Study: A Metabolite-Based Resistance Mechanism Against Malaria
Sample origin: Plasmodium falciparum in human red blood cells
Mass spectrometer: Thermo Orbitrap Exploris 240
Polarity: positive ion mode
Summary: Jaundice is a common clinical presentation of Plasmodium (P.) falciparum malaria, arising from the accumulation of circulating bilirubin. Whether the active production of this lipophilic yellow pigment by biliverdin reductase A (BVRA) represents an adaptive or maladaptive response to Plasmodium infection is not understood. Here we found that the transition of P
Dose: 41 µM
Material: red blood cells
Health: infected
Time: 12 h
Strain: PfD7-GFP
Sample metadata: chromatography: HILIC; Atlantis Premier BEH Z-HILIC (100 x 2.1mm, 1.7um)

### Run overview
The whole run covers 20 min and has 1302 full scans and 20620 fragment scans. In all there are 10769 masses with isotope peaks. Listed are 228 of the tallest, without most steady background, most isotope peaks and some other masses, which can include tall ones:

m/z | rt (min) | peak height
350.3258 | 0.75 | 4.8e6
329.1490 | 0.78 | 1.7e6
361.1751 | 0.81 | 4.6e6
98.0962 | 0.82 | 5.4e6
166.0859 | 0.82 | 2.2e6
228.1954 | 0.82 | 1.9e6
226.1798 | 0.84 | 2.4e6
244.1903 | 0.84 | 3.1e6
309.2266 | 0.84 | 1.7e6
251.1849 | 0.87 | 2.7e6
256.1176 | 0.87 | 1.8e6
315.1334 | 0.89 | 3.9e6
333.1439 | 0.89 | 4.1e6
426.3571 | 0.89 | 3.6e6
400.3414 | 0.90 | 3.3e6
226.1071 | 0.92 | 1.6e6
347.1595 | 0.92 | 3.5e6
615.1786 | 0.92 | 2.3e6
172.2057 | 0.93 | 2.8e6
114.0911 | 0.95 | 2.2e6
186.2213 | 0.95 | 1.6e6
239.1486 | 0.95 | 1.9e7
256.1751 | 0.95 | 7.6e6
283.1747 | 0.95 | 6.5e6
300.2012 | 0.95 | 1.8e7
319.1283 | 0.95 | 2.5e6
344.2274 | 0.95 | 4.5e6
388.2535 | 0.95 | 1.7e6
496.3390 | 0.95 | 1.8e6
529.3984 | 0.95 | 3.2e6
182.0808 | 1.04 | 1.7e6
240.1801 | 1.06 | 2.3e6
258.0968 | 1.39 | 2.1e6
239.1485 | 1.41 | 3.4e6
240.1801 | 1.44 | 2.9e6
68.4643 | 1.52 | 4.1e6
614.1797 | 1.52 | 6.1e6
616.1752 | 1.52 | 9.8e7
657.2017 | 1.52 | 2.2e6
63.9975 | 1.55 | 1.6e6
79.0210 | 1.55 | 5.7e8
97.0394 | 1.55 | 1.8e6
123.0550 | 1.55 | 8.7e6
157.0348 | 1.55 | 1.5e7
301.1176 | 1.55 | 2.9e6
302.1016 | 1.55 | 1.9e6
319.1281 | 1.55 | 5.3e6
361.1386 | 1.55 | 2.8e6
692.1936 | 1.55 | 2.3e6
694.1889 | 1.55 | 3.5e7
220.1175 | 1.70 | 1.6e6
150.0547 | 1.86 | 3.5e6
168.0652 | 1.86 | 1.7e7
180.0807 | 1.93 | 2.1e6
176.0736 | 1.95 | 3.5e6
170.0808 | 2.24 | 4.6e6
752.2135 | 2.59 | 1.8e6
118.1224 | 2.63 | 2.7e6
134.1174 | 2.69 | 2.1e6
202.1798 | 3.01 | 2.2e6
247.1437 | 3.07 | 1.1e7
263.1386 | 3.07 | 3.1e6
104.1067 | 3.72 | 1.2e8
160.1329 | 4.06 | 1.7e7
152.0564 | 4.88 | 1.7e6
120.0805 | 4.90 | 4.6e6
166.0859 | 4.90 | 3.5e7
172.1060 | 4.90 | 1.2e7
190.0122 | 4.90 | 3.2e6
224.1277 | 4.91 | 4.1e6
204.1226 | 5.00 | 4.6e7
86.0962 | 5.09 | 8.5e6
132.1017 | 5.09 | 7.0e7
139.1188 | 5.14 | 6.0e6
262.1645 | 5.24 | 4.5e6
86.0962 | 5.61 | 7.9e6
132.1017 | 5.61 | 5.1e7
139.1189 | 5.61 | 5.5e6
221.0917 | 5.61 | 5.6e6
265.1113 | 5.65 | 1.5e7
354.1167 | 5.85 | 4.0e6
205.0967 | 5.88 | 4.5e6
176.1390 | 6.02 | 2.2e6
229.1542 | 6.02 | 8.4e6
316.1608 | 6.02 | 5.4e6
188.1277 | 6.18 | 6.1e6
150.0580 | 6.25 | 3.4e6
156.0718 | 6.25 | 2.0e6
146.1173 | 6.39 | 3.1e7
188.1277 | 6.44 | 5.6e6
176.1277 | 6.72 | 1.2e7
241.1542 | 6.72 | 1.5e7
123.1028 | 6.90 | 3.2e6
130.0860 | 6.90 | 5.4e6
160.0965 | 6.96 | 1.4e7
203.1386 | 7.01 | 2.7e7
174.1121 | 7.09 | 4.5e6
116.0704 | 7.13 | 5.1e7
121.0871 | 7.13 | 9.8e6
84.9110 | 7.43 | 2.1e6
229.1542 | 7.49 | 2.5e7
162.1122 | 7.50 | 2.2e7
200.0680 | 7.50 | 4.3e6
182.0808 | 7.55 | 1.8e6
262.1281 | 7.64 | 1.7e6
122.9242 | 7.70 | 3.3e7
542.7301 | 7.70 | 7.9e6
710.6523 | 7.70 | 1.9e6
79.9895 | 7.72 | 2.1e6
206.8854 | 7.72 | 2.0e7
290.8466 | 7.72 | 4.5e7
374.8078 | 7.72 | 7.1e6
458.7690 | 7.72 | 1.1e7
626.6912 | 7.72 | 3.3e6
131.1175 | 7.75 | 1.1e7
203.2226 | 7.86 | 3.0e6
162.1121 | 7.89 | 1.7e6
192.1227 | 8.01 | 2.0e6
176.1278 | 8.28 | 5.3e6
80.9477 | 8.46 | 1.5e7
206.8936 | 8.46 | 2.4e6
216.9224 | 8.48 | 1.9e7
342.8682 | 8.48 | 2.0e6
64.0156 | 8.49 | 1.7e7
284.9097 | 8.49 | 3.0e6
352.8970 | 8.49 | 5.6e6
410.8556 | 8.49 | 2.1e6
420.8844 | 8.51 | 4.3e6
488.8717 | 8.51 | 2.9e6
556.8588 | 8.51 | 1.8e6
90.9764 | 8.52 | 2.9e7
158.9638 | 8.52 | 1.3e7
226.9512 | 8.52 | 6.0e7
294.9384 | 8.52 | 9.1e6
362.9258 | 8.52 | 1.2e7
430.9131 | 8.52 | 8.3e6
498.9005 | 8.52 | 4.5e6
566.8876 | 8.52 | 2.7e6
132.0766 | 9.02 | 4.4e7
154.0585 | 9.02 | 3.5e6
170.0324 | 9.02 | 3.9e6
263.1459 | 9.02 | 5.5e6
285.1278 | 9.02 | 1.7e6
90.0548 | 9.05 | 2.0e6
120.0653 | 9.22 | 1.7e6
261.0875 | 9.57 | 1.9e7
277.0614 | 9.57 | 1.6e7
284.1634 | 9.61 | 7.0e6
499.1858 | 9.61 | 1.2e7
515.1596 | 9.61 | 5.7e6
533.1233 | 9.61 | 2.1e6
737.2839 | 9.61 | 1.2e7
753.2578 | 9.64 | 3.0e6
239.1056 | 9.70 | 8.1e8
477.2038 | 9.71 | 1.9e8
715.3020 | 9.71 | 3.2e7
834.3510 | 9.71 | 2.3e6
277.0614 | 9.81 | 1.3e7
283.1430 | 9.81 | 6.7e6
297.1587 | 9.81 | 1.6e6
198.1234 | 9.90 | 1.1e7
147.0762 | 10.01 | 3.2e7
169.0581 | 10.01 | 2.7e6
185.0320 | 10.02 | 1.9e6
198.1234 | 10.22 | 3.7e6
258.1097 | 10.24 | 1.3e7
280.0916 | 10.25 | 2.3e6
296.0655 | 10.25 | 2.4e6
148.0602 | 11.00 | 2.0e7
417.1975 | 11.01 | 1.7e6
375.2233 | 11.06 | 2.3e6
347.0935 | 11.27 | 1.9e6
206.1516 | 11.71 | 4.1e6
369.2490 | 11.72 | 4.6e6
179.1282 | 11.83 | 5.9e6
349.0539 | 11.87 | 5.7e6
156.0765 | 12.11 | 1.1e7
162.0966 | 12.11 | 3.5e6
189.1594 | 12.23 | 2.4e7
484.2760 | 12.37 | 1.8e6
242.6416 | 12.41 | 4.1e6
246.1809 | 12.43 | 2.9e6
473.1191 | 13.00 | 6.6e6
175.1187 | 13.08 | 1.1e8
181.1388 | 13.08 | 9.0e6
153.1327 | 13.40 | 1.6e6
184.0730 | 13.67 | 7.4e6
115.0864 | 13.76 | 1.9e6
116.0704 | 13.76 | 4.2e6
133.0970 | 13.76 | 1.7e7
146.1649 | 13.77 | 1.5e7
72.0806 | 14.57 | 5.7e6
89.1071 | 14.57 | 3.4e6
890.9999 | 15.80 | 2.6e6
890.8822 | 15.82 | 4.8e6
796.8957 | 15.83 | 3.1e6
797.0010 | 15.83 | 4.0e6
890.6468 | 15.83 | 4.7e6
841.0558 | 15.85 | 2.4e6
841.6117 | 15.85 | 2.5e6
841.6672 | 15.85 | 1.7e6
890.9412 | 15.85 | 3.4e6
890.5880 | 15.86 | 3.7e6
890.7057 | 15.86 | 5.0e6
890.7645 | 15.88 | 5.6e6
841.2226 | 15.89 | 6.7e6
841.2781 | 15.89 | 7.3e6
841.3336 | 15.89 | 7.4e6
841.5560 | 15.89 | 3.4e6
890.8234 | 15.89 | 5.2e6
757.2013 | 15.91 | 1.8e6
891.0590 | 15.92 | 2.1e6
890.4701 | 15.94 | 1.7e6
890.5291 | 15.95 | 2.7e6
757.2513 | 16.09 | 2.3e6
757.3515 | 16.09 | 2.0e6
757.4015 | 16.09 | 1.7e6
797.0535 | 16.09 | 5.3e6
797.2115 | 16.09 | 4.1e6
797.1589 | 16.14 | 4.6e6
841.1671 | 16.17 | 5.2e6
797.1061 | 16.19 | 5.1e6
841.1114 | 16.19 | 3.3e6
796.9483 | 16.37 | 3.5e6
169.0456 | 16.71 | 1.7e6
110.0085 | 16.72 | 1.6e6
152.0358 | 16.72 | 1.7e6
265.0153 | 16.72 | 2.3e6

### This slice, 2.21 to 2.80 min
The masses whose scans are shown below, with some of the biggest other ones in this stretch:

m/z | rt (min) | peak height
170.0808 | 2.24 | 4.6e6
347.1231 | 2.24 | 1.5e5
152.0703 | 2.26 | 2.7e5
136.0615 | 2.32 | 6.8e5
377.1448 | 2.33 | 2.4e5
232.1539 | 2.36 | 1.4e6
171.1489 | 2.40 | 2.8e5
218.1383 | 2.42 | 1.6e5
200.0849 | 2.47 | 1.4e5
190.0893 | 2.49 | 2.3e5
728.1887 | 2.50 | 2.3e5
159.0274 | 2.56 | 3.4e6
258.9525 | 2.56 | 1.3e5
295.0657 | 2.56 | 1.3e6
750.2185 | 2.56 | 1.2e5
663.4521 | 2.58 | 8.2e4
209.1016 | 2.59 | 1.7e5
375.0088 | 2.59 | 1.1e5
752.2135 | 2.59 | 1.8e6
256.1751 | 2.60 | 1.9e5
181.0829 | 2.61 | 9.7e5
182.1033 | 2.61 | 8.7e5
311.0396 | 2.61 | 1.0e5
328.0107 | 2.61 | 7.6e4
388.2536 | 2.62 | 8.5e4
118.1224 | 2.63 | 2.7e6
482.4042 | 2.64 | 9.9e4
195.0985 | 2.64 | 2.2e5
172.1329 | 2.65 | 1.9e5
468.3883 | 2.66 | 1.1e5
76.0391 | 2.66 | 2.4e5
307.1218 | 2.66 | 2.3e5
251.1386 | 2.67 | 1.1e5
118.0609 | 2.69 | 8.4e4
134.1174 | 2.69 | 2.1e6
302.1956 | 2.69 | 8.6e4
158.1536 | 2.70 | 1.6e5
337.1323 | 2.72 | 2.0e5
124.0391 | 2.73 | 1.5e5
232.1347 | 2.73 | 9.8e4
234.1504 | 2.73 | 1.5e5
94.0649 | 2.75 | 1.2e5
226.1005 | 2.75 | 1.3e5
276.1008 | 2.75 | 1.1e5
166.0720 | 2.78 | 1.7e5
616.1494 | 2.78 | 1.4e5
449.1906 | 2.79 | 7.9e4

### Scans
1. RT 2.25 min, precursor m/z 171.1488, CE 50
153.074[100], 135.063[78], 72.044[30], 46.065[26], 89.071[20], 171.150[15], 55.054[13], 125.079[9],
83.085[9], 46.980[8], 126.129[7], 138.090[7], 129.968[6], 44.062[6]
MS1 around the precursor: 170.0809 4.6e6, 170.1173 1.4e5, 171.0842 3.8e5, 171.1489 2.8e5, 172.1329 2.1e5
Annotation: The ion is C9H19N2O+. Some main peaks are unassigned, so the spectrum may be mixed. The spectrum may be mixed.

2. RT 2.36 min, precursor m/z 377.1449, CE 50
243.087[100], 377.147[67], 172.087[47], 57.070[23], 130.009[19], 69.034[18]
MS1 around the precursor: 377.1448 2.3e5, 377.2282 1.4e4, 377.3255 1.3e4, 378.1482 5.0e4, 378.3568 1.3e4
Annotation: Tentatively Riboflavin, Cc1cc2nc3c(=O)[nH]c(=O)nc-3n(CC(O)C(O)C(O)CO)c2cc1C (C17H20N4O6, [M+H]+). Class: Pteridines and derivatives.
Annotated peaks: 377.147 C17H21N4O6+ (precursor); 172.087 C10H10N3+; 69.034 C4H5O+; 57.070 C4H9+
Ranked candidates for C17H20N4O6 [M+H]+: 60% Riboflavin, Cc1cc2nc3c(=O)[nH]c(=O)nc-3n(CC(O)C(O)C(O)CO)c2cc1C; 16% Cc1ccc2c(nc3c(=O)[nH]c(=O)nc-3n2CC(O)C(O)C(O)CO)c1C; 24% other

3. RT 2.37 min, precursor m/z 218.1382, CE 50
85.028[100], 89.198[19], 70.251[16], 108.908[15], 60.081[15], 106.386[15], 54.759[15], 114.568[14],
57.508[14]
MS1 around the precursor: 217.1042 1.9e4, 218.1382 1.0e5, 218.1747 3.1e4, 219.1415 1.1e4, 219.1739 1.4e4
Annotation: The ion is C10H20NO4+.
Annotated peaks: 85.028 C4H5O2+; 60.081 C3H10N+

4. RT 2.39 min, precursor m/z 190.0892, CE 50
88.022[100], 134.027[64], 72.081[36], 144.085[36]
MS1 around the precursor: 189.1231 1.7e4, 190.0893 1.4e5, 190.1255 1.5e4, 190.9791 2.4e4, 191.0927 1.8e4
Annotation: Likely formula C8H15NO2S ([M+H]+, ion C8H16NO2S+). Class: Carboxylic acids and derivatives.
Annotated peaks: 144.085 C7H14NS+ (loss of CH2O2); 134.027 C4H8NO2S+ (loss of C4H8); 88.022 C3H6NS+; 72.081 C4H10N+

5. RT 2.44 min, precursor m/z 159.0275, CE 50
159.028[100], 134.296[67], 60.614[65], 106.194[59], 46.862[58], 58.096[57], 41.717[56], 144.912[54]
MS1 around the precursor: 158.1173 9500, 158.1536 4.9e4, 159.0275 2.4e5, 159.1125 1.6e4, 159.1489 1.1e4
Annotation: Best ion formula, uncertain: C5H4N4NaO+. This scan alone may not settle the call. Some main peaks are unassigned, so the spectrum may be mixed.

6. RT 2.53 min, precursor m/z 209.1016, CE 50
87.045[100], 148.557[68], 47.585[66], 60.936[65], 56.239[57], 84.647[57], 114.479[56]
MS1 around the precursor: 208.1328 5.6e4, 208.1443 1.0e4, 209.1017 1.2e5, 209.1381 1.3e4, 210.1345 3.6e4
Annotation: The ion is C8H17O6+. This scan alone may not settle the call. Some main peaks are unassigned, so the spectrum may be mixed.

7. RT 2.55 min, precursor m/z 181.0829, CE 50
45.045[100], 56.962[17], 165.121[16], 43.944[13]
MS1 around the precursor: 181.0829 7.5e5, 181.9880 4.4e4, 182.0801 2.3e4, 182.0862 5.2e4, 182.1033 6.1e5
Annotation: Best ion formula, uncertain: C6H9N6O+.

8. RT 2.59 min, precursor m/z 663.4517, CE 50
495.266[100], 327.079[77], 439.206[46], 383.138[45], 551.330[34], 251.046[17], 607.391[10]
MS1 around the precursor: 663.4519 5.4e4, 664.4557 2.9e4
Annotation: Likely Tris(2,4-di-tert-butylphenyl)phosphate, CC(C)(C)c1ccc(OP(=O)(Oc2ccc(C(C)(C)C)cc2C(C)(C)C)Oc2ccc(C(C)(C)C)cc2C(C)(C)C)c(C(C)(C)C)c1 or a close isomer (C42H63O4P, [M+H]+).
Annotated peaks: 607.391 C38H56O4P+ (loss of C4H8); 495.266 C30H40O4P+; 327.079 C18H16O4P+; 251.046 C12H12O4P+
Ranked candidates for C42H63O4P [M+H]+: 31% Tris(2,4-di-tert-butylphenyl)phosphate, CC(C)(C)c1ccc(OP(=O)(Oc2ccc(C(C)(C)C)cc2C(C)(C)C)Oc2ccc(C(C)(C)C)cc2C(C)(C)C)c(C(C)(C)C)c1; 5% tris(3,5-ditert-butylphenyl) phosphate, CC(C)(C)c1cc(OP(=O)(Oc2cc(C(C)(C)C)cc(C(C)(C)C)c2)Oc2cc(C(C)(C)C)cc(C(C)(C)C)c2)cc(C(C)(C)C)c1; 5% tris[2-(2,4,4-trimethylpentan-2-yl)phenyl] phosphate, CC(C)(C)CC(C)(C)c1ccccc1OP(=O)(Oc1ccccc1C(C)(C)CC(C)(C)C)Oc1ccccc1C(C)(C)CC(C)(C)C; 59% other

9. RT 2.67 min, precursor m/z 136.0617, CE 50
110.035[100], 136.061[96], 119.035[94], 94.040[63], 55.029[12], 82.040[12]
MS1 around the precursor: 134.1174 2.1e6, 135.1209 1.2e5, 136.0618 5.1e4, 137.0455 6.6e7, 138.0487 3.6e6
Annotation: Losses from the precursor: NH3 to 119.035. Low-mass fragments fit 119.035 C5H3N4+, 94.040 C4H4N3+, 82.040 C3H4N3+, 55.029 C2H3N2+.

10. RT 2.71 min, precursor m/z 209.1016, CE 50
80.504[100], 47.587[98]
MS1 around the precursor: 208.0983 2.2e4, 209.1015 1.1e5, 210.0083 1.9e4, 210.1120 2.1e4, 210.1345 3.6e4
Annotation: The ion is C8H17O6+. This scan alone may not settle the call. Some main peaks are unassigned, so the spectrum may be mixed.

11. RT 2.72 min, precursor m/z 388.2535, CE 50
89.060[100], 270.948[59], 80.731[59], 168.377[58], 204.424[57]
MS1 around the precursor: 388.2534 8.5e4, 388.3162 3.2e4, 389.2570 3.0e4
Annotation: Best ion formula, uncertain: C16H38NO9+. This scan alone may not settle the call. Some main peaks are unassigned, so the spectrum may be mixed.

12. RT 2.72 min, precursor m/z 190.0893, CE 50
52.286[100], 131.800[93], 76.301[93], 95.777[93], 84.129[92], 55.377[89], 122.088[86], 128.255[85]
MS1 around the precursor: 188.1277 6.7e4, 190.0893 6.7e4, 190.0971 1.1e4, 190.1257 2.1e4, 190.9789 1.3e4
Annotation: Best ion formula, uncertain: C8H16NO2S+. This scan alone may not settle the call. Some main peaks are unassigned, so the spectrum may be mixed.

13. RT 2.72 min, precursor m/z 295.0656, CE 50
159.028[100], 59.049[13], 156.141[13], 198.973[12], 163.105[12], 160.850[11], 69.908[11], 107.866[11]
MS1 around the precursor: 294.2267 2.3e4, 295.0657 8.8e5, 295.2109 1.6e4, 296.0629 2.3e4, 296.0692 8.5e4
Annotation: Best ion formula, uncertain: C10H8N8NaO2+. This scan alone may not settle the call.
Annotated peaks: 159.028 C5H4N4NaO+

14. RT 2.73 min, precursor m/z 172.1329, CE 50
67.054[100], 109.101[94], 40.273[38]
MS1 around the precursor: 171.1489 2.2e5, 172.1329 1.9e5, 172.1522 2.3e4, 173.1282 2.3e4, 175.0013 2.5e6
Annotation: The ion is C9H18NO2+.
Annotated peaks: 109.101 C8H13+ (loss of CH5NO2); 67.054 C5H7+

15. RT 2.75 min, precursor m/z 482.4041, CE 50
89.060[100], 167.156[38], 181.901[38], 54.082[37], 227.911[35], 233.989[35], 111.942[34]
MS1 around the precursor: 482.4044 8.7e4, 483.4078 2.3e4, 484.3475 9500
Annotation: Best ion formula, uncertain: C25H56NO7+. This scan alone may not settle the call. Some main peaks are unassigned, so the spectrum may be mixed.

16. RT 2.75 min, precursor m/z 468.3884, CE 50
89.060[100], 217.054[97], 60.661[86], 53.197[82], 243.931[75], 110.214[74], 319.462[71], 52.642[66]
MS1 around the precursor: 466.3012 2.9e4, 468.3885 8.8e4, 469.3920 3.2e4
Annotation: Best ion formula, uncertain: C24H54NO7+. This scan alone may not settle the call. Some main peaks are unassigned, so the spectrum may be mixed.

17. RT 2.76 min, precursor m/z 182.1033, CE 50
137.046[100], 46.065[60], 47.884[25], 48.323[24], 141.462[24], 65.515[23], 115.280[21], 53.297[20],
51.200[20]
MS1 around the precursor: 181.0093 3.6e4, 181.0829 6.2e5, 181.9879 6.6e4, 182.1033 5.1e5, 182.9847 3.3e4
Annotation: Likely formula C7H11N5O ([M+H]+, ion C7H12N5O+).
Annotated peaks: 137.046 C5H5N4O+ (loss of C2H7N); 46.065 C2H8N+

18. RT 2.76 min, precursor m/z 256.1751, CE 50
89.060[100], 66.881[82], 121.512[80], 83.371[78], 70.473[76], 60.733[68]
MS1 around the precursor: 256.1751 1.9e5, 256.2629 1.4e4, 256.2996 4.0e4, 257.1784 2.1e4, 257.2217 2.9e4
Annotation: The ion is C10H26NO6+. This ion alone may not settle the call. Some main peaks are unassigned, so the spectrum may be mixed.

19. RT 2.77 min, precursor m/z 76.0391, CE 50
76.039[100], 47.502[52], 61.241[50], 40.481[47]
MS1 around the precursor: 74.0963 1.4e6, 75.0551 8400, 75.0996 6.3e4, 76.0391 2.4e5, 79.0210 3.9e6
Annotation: Best ion formula, uncertain: C2H6NO2+. This scan alone may not settle the call. Some main peaks are unassigned, so the spectrum may be mixed.

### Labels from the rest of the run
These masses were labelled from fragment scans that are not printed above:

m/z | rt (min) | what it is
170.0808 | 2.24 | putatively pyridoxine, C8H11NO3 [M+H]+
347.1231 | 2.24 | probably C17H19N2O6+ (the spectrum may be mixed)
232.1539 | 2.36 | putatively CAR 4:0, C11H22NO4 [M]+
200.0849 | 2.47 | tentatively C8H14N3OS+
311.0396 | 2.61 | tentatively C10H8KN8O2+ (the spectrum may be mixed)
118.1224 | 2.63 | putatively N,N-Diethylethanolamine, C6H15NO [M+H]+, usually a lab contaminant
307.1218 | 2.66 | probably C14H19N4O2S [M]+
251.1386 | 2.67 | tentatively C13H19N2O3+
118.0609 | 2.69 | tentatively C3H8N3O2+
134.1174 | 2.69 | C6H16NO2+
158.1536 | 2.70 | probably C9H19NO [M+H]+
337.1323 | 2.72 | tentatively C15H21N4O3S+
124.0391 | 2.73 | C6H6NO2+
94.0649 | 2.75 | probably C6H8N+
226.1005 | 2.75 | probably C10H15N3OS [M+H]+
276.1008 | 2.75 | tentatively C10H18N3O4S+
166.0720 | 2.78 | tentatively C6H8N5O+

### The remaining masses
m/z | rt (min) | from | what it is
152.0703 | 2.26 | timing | probably [M+H-H2O]+ of the molecule that gives 170.0808 (putatively pyridoxine)
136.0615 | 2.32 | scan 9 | no label
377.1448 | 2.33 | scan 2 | tentatively Riboflavin, C17H20N4O6 [M+H]+
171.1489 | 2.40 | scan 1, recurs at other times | probably C9H19N2O+ (the spectrum may be mixed) (perhaps background, or a peak's tail)
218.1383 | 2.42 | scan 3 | C10H20NO4+
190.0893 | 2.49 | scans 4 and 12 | probably C8H15NO2S [M+H]+
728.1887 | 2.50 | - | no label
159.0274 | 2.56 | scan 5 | tentatively C5H4N4NaO+ (the spectrum may be mixed)
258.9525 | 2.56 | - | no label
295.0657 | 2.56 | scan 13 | tentatively C10H8N8NaO2+
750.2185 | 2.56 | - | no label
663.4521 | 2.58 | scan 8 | likely Tris(2,4-di-tert-butylphenyl)phosphate or an isomer, C42H63O4P [M+H]+, usually a lab contaminant
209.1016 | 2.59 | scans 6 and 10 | probably C8H17O6+ (the spectrum may be mixed)
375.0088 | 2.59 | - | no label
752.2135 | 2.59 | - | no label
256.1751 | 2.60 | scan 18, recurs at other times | probably C10H26NO6+ (the spectrum may be mixed) (perhaps background, or a peak's tail)
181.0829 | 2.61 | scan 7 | tentatively C6H9N6O+
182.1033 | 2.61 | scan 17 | probably C7H11N5O [M+H]+
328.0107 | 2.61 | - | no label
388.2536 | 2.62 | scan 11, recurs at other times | tentatively C16H38NO9+ (the spectrum may be mixed) (perhaps background, or a peak's tail)
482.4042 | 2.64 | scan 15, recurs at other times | tentatively C25H56NO7+ (the spectrum may be mixed) (perhaps background, or a peak's tail)
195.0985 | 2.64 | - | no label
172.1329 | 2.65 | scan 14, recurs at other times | C9H18NO2+ (perhaps background, or a peak's tail)
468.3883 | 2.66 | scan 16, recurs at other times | tentatively C24H54NO7+ (the spectrum may be mixed) (perhaps background, or a peak's tail)
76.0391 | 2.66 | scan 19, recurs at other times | tentatively C2H6NO2+ (the spectrum may be mixed) (perhaps background, or a peak's tail)
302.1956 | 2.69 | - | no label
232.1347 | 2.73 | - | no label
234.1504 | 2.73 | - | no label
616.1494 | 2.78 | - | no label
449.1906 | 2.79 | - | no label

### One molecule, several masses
- At 2.24 min, 2 masses probably come from one molecule, putatively pyridoxine (C8H11NO3): 170.0808 [M+H]+ and 152.0703 [M+H-H2O]+.